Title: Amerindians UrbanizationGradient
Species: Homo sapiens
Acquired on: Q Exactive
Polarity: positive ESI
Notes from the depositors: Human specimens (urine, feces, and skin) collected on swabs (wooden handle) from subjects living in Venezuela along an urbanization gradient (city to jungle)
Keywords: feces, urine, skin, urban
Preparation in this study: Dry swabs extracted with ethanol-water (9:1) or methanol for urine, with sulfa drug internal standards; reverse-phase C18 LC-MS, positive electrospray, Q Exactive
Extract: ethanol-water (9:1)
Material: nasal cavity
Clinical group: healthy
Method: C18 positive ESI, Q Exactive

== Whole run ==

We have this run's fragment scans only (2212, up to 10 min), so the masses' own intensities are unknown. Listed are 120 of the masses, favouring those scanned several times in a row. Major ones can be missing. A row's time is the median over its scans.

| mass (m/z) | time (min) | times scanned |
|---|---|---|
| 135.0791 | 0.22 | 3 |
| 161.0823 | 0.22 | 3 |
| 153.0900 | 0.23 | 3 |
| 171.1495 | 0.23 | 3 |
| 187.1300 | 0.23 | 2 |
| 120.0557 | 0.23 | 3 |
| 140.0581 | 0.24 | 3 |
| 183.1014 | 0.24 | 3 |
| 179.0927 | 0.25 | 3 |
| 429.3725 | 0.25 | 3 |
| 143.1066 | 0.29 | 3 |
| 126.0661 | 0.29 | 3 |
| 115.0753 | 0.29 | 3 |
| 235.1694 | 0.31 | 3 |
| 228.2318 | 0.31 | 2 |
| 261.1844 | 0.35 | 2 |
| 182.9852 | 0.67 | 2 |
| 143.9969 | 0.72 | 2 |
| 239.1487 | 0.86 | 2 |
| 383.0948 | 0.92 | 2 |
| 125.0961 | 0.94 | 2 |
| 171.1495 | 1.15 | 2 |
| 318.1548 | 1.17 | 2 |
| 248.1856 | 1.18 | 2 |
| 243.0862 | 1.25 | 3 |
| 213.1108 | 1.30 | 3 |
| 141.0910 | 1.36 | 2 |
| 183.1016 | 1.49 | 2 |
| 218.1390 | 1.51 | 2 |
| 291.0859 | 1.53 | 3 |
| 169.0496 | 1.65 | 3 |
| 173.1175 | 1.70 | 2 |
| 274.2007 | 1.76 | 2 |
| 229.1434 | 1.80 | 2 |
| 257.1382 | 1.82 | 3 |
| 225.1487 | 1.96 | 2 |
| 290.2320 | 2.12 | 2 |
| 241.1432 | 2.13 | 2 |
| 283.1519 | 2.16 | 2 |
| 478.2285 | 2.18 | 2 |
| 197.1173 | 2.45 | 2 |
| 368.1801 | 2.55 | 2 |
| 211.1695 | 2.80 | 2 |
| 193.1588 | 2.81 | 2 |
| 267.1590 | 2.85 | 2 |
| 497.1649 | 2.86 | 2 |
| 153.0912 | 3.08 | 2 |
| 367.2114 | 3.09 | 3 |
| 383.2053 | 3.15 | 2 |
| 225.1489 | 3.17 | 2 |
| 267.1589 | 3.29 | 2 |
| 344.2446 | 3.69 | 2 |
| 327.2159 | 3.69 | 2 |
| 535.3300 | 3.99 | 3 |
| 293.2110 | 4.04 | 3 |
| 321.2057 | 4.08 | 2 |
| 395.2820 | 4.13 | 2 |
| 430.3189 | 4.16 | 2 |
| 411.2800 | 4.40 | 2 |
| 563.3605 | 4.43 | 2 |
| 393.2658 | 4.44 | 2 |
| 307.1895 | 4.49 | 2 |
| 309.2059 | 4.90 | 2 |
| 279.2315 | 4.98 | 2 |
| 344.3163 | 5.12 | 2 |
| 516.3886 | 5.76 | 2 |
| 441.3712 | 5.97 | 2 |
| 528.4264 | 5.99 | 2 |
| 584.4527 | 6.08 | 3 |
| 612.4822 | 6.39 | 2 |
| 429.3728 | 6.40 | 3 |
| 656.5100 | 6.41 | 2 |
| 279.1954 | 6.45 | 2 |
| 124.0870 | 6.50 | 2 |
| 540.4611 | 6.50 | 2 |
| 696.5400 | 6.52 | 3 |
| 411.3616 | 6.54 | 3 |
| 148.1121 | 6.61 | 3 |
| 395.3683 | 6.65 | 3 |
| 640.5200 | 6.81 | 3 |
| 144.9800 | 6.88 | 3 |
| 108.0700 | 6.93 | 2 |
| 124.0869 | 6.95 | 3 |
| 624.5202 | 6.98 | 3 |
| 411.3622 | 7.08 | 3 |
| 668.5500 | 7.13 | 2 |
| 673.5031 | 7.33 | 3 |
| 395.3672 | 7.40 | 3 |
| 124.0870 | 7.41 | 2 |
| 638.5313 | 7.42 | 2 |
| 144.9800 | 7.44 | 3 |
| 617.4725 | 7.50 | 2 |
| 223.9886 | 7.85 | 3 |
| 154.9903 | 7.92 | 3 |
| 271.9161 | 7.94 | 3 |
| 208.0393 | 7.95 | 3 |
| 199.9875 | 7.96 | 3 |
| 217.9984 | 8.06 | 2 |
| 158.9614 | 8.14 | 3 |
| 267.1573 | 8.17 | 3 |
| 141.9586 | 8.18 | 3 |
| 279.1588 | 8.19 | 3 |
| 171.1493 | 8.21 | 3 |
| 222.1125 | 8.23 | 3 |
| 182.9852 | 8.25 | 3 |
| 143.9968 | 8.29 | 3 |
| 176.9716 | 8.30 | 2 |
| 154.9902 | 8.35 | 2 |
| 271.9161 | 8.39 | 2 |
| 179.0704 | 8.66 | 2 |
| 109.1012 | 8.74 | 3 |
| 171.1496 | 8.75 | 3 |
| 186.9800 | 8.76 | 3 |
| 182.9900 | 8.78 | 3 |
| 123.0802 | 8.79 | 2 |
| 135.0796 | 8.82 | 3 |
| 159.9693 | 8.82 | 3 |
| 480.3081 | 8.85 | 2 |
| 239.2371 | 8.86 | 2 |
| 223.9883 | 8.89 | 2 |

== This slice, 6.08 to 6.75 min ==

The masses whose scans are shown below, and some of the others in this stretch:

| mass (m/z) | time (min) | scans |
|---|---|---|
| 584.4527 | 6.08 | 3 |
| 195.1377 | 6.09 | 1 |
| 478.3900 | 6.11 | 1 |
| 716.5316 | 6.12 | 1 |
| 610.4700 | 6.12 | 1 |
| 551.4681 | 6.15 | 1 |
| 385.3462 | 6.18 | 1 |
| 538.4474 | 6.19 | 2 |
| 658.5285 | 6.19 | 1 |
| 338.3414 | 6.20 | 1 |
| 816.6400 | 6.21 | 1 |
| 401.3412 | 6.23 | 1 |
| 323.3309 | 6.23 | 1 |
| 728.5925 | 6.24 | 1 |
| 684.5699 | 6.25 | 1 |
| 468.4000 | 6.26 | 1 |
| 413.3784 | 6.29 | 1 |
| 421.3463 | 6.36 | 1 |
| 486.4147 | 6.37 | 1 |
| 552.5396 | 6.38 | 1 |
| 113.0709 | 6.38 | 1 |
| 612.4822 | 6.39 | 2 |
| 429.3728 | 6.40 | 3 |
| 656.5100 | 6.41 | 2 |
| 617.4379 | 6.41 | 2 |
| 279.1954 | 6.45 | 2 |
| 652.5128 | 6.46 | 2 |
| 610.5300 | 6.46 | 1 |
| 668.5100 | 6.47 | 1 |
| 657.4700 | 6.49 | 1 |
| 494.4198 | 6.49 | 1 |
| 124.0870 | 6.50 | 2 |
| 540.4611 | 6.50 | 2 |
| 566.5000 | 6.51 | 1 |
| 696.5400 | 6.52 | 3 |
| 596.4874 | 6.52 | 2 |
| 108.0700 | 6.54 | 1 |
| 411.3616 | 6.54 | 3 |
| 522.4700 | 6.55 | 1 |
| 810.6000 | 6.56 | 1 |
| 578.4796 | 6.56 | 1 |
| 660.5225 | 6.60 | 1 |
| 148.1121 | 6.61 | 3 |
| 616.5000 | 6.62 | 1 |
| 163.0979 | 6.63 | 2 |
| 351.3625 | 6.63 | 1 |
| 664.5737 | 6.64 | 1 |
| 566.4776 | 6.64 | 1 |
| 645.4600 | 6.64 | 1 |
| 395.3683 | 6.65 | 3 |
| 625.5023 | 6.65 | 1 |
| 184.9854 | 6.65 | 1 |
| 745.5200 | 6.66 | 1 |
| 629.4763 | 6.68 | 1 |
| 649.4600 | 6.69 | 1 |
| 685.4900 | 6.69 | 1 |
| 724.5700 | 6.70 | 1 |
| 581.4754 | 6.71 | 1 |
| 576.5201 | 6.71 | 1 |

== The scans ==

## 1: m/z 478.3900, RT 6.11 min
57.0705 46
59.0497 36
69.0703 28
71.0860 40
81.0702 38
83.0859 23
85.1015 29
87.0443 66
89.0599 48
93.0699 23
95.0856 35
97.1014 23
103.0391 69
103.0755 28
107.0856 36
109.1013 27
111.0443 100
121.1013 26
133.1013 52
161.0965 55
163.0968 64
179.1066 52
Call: Composition C29H52NO4+; not identified further. Estimated probability 0.99.
Peak assignments: 179.1066 C11H15O2+; 163.0968 C7H15O4+; 161.0965 C11H13O+; 111.0443 C6H7O2+; 109.1013 C8H13+; 107.0856 C8H11+; 103.0755 C5H11O2+; 103.0391 C4H7O3+; 97.1014 C7H13+; 95.0856 C7H11+; 93.0699 C7H9+; 87.0443 C4H7O2+; 85.1015 C6H13+; 83.0859 C6H11+; 81.0702 C6H9+; 71.0860 C5H11+; 69.0703 C5H9+; 59.0497 C3H7O+; 57.0705 C4H9+

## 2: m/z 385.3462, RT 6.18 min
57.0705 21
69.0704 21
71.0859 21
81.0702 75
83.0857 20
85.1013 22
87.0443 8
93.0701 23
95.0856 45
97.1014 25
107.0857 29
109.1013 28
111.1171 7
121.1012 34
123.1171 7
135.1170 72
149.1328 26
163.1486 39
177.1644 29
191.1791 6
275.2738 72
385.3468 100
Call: Composition C27H45O+; not identified further. Estimated probability 0.97.
Peak assignments: 385.3468 C27H45O+ (precursor); 275.2738 C20H35+ (C7H10O lost); 191.1791 C14H23+ (C13H22O lost); 177.1644 C13H21+; 163.1486 C12H19+; 149.1328 C11H17+; 135.1170 C10H15+; 123.1171 C9H15+; 111.1171 C8H15+; 109.1013 C8H13+; 107.0857 C8H11+; 97.1014 C7H13+; 95.0856 C7H11+; 93.0701 C7H9+; 85.1013 C6H13+; 83.0857 C6H11+; 81.0702 C6H9+; 71.0859 C5H11+; 69.0704 C5H9+; 57.0705 C4H9+

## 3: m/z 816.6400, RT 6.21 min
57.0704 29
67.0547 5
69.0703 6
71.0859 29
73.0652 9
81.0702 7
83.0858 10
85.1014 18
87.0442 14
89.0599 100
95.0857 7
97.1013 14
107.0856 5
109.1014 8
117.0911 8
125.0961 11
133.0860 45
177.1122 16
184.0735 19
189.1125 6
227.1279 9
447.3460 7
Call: Likely formula C42H86O13 ([M+NH4]+, ion C42H90NO13+). Estimated probability 0.94. Class: Organooxygen compounds.
Peak assignments: 447.3460 C28H47O4+; 227.1279 C12H19O4+; 189.1125 C9H17O4+; 177.1122 C8H17O4+; 117.0911 C6H13O2+; 109.1014 C8H13+; 107.0856 C8H11+; 97.1013 C7H13+; 95.0857 C7H11+; 89.0599 C4H9O2+; 87.0442 C4H7O2+; 85.1014 C6H13+; 83.0858 C6H11+; 81.0702 C6H9+; 73.0652 C4H9O+; 71.0859 C5H11+; 69.0703 C5H9+; 67.0547 C5H7+; 57.0704 C4H9+
Ranked candidates for C42H86O13 [M+NH4]+: CCCCCCCCCCCCCCCCCCOCCOCCOCCOCCOCCOCCOCCOCCOCCOCCOCCOCCO 49%; not listed 51%

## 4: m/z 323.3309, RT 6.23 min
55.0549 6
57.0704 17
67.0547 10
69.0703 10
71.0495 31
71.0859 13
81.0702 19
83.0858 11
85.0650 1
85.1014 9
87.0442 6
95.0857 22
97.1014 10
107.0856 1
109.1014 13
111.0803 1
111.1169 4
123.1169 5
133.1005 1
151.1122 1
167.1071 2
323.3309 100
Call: Composition C22H43O+; not identified further. Estimated probability 0.99.
Peak assignments: 323.3309 C22H43O+ (precursor); 123.1169 C9H15+; 111.1169 C8H15+; 109.1014 C8H13+; 97.1014 C7H13+; 95.0857 C7H11+; 85.1014 C6H13+; 83.0858 C6H11+; 81.0702 C6H9+; 71.0859 C5H11+; 71.0495 C4H7O+; 69.0703 C5H9+; 67.0547 C5H7+; 57.0704 C4H9+; 55.0549 C4H7+

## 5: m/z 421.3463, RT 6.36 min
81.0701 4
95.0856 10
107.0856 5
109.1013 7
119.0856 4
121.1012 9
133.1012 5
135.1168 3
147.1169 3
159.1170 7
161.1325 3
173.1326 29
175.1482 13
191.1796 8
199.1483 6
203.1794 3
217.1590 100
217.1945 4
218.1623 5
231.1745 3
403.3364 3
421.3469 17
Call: Composition C30H45O+; not identified further. Estimated probability 0.98.
Peak assignments: 421.3469 C30H45O+ (precursor); 217.1590 C15H21O+; 199.1483 C15H19+; 191.1796 C14H23+; 175.1482 C13H19+; 173.1326 C13H17+; 159.1170 C12H15+; 119.0856 C9H11+; 109.1013 C8H13+; 107.0856 C8H11+; 95.0856 C7H11+

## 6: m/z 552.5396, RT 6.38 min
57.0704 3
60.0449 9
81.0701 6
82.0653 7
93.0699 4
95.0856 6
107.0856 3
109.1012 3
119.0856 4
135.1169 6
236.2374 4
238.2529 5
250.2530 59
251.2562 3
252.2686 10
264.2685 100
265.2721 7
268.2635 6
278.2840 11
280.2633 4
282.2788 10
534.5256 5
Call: Likely formula C35H69NO3 ([M+H]+, ion C35H70NO3+). Estimated probability 0.91. Class: Sphingolipids.
Peak assignments: 534.5256 C35H68NO2+ (H2O lost); 282.2788 C18H36NO+; 278.2840 C19H36N+; 268.2635 C17H34NO+; 264.2685 C18H34N+; 252.2686 C17H34N+; 250.2530 C17H32N+; 238.2529 C16H32N+; 135.1169 C10H15+; 119.0856 C9H11+; 95.0856 C7H11+; 82.0653 C5H8N+; 81.0701 C6H9+; 60.0449 C2H6NO+

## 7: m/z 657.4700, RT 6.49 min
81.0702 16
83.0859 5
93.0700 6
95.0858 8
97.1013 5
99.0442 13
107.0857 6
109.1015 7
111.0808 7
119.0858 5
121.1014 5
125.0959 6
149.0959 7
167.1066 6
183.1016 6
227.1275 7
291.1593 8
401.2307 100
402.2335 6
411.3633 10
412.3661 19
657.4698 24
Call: Likely formula C38H66O7 ([M+Na]+, ion C38H66NaO7+). Estimated probability 0.92.
Peak assignments: 657.4698 C38H66NaO7+ (precursor); 411.3633 C29H47O+; 401.2307 C22H34NaO5+; 291.1593 C17H23O4+; 227.1275 C12H19O4+; 183.1016 C10H15O3+; 167.1066 C10H15O2+; 149.0959 C10H13O+; 119.0858 C9H11+; 111.0808 C7H11O+; 109.1015 C8H13+; 107.0857 C8H11+; 99.0442 C5H7O2+; 97.1013 C7H13+; 95.0858 C7H11+; 93.0700 C7H9+; 83.0859 C6H11+; 81.0702 C6H9+

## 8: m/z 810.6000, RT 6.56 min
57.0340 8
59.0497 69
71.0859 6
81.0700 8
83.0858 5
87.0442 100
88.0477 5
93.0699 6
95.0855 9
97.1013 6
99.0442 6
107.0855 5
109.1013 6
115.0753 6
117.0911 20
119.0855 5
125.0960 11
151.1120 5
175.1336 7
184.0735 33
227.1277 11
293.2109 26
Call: Likely the lipid PC 38:4 (C46H84NO8P, [M+H]+). Estimated probability 0.88.
Peak assignments: 293.2109 C18H29O3+; 227.1277 C12H19O4+; 184.0735 C5H15NO4P+; 175.1336 C9H19O3+; 151.1120 C10H15O+; 119.0855 C9H11+; 117.0911 C6H13O2+; 115.0753 C6H11O2+; 109.1013 C8H13+; 107.0855 C8H11+; 99.0442 C5H7O2+; 97.1013 C7H13+; 95.0855 C7H11+; 93.0699 C7H9+; 87.0442 C4H7O2+; 83.0858 C6H11+; 81.0700 C6H9+; 71.0859 C5H11+; 59.0497 C3H7O+; 57.0340 C3H5O+

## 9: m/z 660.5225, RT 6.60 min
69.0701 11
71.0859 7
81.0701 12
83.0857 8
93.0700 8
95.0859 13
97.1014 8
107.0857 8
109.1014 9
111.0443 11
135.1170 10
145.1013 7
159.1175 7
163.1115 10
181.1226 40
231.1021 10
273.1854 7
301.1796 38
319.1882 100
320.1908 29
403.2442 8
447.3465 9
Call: Best ion formula, uncertain: C40H70NO6+. This ion alone may not settle the call. Estimated probability 0.54.
Peak assignments: 447.3465 C28H47O4+; 301.1796 C19H25O3+; 273.1854 C18H25O2+; 231.1021 C14H15O3+; 181.1226 C11H17O2+; 163.1115 C11H15O+; 159.1175 C12H15+; 145.1013 C11H13+; 135.1170 C10H15+; 111.0443 C6H7O2+; 109.1014 C8H13+; 107.0857 C8H11+; 97.1014 C7H13+; 95.0859 C7H11+; 93.0700 C7H9+; 83.0857 C6H11+; 81.0701 C6H9+; 71.0859 C5H11+; 69.0701 C5H9+

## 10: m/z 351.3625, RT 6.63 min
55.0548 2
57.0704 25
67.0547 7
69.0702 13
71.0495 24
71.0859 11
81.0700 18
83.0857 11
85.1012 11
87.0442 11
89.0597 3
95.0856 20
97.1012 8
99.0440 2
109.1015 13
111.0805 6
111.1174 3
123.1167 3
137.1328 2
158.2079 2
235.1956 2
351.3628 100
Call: Best ion formula, uncertain: C24H47O+. Estimated probability 0.66.
Peak assignments: 351.3628 C24H47O+ (precursor); 137.1328 C10H17+; 123.1167 C9H15+; 111.1174 C8H15+; 111.0805 C7H11O+; 109.1015 C8H13+; 97.1012 C7H13+; 95.0856 C7H11+; 85.1012 C6H13+; 83.0857 C6H11+; 81.0700 C6H9+; 71.0859 C5H11+; 71.0495 C4H7O+; 69.0702 C5H9+; 67.0547 C5H7+; 57.0704 C4H9+; 55.0548 C4H7+
Ranked candidates for C24H48O2 [M+H-H2O]+: CCCCCCCCCCCCCCCCCCCCC(=O)CCCO (in silico) 8%; CCCCCCCCCCCCCCCCCCC(O)CC(=O)CCC (in silico) 3%; not listed 89%

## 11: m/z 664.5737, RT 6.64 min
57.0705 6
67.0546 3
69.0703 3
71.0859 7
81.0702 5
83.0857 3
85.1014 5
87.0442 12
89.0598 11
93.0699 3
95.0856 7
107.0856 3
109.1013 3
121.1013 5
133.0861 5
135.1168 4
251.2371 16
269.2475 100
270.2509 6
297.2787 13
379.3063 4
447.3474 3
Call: By mass alone: 95.0856 C7H11+, 89.0598 C4H9O2+, 87.0442 C4H7O2+, 85.1014 C6H13+, 71.0859 C5H11+, 57.0705 C4H9+. Candidate ion formulas, none certain: C37H78NO8+ 0.26.

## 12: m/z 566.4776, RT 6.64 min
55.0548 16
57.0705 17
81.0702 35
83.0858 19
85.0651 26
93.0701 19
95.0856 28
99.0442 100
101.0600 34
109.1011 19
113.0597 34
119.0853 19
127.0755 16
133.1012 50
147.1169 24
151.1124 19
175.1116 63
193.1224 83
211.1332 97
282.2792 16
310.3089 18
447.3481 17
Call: Candidate ion formulas, none certain: C34H64NO5+ 0.88. If right, neutral C34H60O5, [M+NH4]+. Under C34H64NO5+: fragment formulas: 282.2792 C18H36NO+, 211.1332 C12H19O3+, 193.1224 C12H17O2+, 175.1116 C12H15O+, 151.1124 C10H15O+, 147.1169 C11H15+, 127.0755 C7H11O2+, 119.0853 C9H11+, 113.0597 C6H9O2+, 109.1011 C8H13+, 101.0600 C5H9O2+, 99.0442 C5H7O2+, 95.0856 C7H11+, 93.0701 C7H9+, 85.0651 C5H9O+, 83.0858 C6H11+, 81.0702 C6H9+, 57.0705 C4H9+, 55.0548 C4H7+.

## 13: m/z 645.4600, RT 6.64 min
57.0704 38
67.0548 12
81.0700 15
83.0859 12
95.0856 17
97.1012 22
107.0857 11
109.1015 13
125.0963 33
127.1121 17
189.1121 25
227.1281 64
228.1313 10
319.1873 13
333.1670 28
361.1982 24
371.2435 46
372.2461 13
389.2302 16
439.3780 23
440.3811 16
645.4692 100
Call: By mass alone: 127.1121 C8H15O+, 109.1015 C8H13+, 107.0857 C8H11+, 97.1012 C7H13+, 95.0856 C7H11+, 83.0859 C6H11+, 81.0700 C6H9+, 67.0548 C5H7+, 57.0704 C4H9+.

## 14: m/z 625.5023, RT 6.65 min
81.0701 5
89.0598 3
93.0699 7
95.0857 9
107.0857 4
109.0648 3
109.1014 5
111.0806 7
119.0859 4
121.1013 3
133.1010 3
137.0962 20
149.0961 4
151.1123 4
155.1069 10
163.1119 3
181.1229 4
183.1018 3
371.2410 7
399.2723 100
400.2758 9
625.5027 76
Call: By mass alone: 109.1014 C8H13+, 95.0857 C7H11+, 93.0699 C7H9+.

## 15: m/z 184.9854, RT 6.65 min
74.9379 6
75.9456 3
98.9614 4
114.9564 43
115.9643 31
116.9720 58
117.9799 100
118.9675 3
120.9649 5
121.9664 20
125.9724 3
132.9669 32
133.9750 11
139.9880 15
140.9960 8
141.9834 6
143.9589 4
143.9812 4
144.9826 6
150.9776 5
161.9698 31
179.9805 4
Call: Likely inorganic or metal-containing ion. Estimated probability 0.80.

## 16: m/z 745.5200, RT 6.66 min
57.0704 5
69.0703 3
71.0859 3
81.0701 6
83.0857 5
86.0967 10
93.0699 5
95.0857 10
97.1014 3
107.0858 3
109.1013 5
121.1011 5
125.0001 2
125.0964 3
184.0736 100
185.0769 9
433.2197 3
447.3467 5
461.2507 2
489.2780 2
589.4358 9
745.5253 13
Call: By mass alone: 109.1013 C8H13+, 95.0857 C7H11+, 93.0699 C7H9+, 86.0967 C5H12N+, 83.0857 C6H11+, 81.0701 C6H9+, 57.0704 C4H9+.

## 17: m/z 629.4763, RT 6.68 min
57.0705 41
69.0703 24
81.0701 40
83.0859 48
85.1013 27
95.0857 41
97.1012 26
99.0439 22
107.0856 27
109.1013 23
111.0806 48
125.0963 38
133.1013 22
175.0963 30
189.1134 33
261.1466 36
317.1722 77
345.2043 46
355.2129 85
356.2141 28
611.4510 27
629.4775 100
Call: By mass alone: 109.1013 C8H13+, 107.0856 C8H11+, 97.1012 C7H13+, 95.0857 C7H11+, 85.1013 C6H13+, 83.0859 C6H11+, 81.0701 C6H9+, 69.0703 C5H9+, 57.0705 C4H9+. Candidate ion formulas, none certain: C37H66NaO6+ 0.13.

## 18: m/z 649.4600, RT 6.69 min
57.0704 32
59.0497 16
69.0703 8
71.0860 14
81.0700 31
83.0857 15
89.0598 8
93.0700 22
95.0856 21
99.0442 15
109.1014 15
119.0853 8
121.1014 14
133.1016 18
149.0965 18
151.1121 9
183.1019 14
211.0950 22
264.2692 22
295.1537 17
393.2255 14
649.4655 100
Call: By mass alone: 151.1121 C10H15O+, 149.0965 C10H13O+, 119.0853 C9H11+, 109.1014 C8H13+, 95.0856 C7H11+, 93.0700 C7H9+, 89.0598 C4H9O2+, 83.0857 C6H11+, 81.0700 C6H9+, 71.0860 C5H11+, 69.0703 C5H9+, 59.0497 C3H7O+, 57.0704 C4H9+. Often a marker: 89.0598 (polyethylene glycol unit); isomers are possible.

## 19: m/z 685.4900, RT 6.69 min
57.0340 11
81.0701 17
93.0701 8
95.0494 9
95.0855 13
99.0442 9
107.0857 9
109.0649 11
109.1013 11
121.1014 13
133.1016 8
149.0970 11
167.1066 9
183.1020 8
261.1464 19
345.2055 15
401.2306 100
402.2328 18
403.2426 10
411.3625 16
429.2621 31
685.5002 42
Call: By mass alone: 149.0970 C10H13O+, 109.1013 C8H13+, 107.0857 C8H11+, 95.0855 C7H11+, 95.0494 C6H7O+, 93.0701 C7H9+, 81.0701 C6H9+, 57.0340 C3H5O+.

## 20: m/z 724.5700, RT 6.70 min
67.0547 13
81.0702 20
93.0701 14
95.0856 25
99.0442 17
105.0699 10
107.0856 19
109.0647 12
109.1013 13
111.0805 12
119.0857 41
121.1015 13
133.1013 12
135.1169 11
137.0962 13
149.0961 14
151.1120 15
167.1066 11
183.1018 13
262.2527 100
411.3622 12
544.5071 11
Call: A weak lead: HexCer 36:3;O2, C42H77NO8, [M+H]+. Estimated probability 0.59.
Peak assignments: 262.2527 C18H32N+; 183.1018 C10H15O3+; 167.1066 C10H15O2+; 151.1120 C10H15O+; 149.0961 C10H13O+; 137.0962 C9H13O+; 135.1169 C10H15+; 119.0857 C9H11+; 111.0805 C7H11O+; 109.1013 C8H13+; 109.0647 C7H9O+; 107.0856 C8H11+; 105.0699 C8H9+; 99.0442 C5H7O2+; 95.0856 C7H11+; 93.0701 C7H9+; 81.0702 C6H9+; 67.0547 C5H7+

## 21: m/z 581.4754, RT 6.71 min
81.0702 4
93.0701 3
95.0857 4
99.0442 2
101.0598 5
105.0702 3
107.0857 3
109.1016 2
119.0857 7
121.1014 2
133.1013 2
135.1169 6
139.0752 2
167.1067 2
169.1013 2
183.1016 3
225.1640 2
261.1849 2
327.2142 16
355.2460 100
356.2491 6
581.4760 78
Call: By mass alone: 135.1169 C10H15+, 119.0857 C9H11+. Candidate ion formulas, none certain: C33H66NaO6+ 0.12.

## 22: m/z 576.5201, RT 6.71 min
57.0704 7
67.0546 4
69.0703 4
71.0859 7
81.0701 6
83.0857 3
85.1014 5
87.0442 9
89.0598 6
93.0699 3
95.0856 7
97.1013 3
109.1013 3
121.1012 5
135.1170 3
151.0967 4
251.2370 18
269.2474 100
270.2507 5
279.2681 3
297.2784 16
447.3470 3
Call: Candidate ion formulas, none certain: C33H70NO6+ 0.80. If right, neutral C33H66O6, [M+NH4]+. Under C33H70NO6+: peaks explained: 297.2784 C19H37O2+, 269.2474 C17H33O2+, 251.2370 C17H31O+, 95.0856 C7H11+, 87.0442 C4H7O2+, 85.1014 C6H13+, 81.0701 C6H9+, 71.0859 C5H11+, 69.0703 C5H9+, 67.0546 C5H7+, 57.0704 C4H9+.

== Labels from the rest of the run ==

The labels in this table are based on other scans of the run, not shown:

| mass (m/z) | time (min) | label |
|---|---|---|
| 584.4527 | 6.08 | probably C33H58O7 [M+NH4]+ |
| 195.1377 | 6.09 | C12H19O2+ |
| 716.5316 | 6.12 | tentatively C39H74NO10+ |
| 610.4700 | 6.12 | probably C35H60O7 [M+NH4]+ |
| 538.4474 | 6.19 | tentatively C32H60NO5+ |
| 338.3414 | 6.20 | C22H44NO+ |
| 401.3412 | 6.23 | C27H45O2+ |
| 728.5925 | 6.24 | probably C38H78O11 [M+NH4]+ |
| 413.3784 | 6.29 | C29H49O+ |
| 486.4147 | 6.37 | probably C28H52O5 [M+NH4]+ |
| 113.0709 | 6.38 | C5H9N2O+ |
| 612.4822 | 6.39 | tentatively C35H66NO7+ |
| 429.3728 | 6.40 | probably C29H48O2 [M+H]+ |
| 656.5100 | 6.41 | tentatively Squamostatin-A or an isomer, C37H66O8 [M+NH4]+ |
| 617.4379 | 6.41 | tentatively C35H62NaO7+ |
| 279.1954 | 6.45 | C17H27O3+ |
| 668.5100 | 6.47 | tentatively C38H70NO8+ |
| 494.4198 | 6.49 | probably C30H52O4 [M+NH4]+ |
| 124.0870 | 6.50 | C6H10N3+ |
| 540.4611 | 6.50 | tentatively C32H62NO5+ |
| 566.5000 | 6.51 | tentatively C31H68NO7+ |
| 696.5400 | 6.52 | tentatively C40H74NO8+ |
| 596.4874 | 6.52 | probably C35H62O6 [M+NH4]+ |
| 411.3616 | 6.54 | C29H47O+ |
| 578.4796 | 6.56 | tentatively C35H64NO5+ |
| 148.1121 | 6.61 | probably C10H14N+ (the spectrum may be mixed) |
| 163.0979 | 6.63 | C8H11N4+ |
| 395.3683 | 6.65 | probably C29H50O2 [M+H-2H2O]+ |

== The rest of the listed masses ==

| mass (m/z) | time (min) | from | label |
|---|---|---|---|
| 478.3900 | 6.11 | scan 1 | C29H52NO4+ |
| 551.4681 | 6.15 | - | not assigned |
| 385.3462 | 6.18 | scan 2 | C27H45O+ |
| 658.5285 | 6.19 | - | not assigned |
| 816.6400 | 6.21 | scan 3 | probably C42H86O13 [M+NH4]+ |
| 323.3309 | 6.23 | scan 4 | C22H43O+ |
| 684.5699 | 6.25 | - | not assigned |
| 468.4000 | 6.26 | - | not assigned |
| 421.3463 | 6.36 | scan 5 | C30H45O+ |
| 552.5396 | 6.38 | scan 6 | probably C35H69NO3 [M+H]+ |
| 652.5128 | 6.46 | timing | probably [M+NH4]+ of the molecule that gives 657.4700 (C38H66O7) |
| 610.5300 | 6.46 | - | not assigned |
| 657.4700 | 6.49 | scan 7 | probably C38H66O7 [M+Na]+ |
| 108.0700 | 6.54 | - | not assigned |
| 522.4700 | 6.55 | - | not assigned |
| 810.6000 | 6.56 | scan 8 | likely PC 38:4, C46H84NO8P [M+H]+ |
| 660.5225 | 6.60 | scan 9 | tentatively C40H70NO6+ |
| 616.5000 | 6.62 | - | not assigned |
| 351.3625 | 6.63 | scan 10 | tentatively C24H47O+ |
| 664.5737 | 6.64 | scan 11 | not assigned |
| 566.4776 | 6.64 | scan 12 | not assigned |
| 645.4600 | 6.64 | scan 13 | not assigned |
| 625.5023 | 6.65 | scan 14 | not assigned |
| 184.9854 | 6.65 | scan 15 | probably an inorganic or metal-containing ion |
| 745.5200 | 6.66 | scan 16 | not assigned |
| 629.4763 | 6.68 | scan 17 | not assigned |
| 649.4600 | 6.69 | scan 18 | not assigned |
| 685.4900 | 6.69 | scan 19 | not assigned |
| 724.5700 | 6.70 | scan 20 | tentatively HexCer 36:3;O2, C42H77NO8 [M+H]+ |
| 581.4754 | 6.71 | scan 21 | not assigned |
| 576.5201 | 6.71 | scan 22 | not assigned |

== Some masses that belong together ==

- At 6.49 min, 2 masses probably come from one molecule, C38H66O7: 657.4700 [M+Na]+ and 652.5128 [M+NH4]+.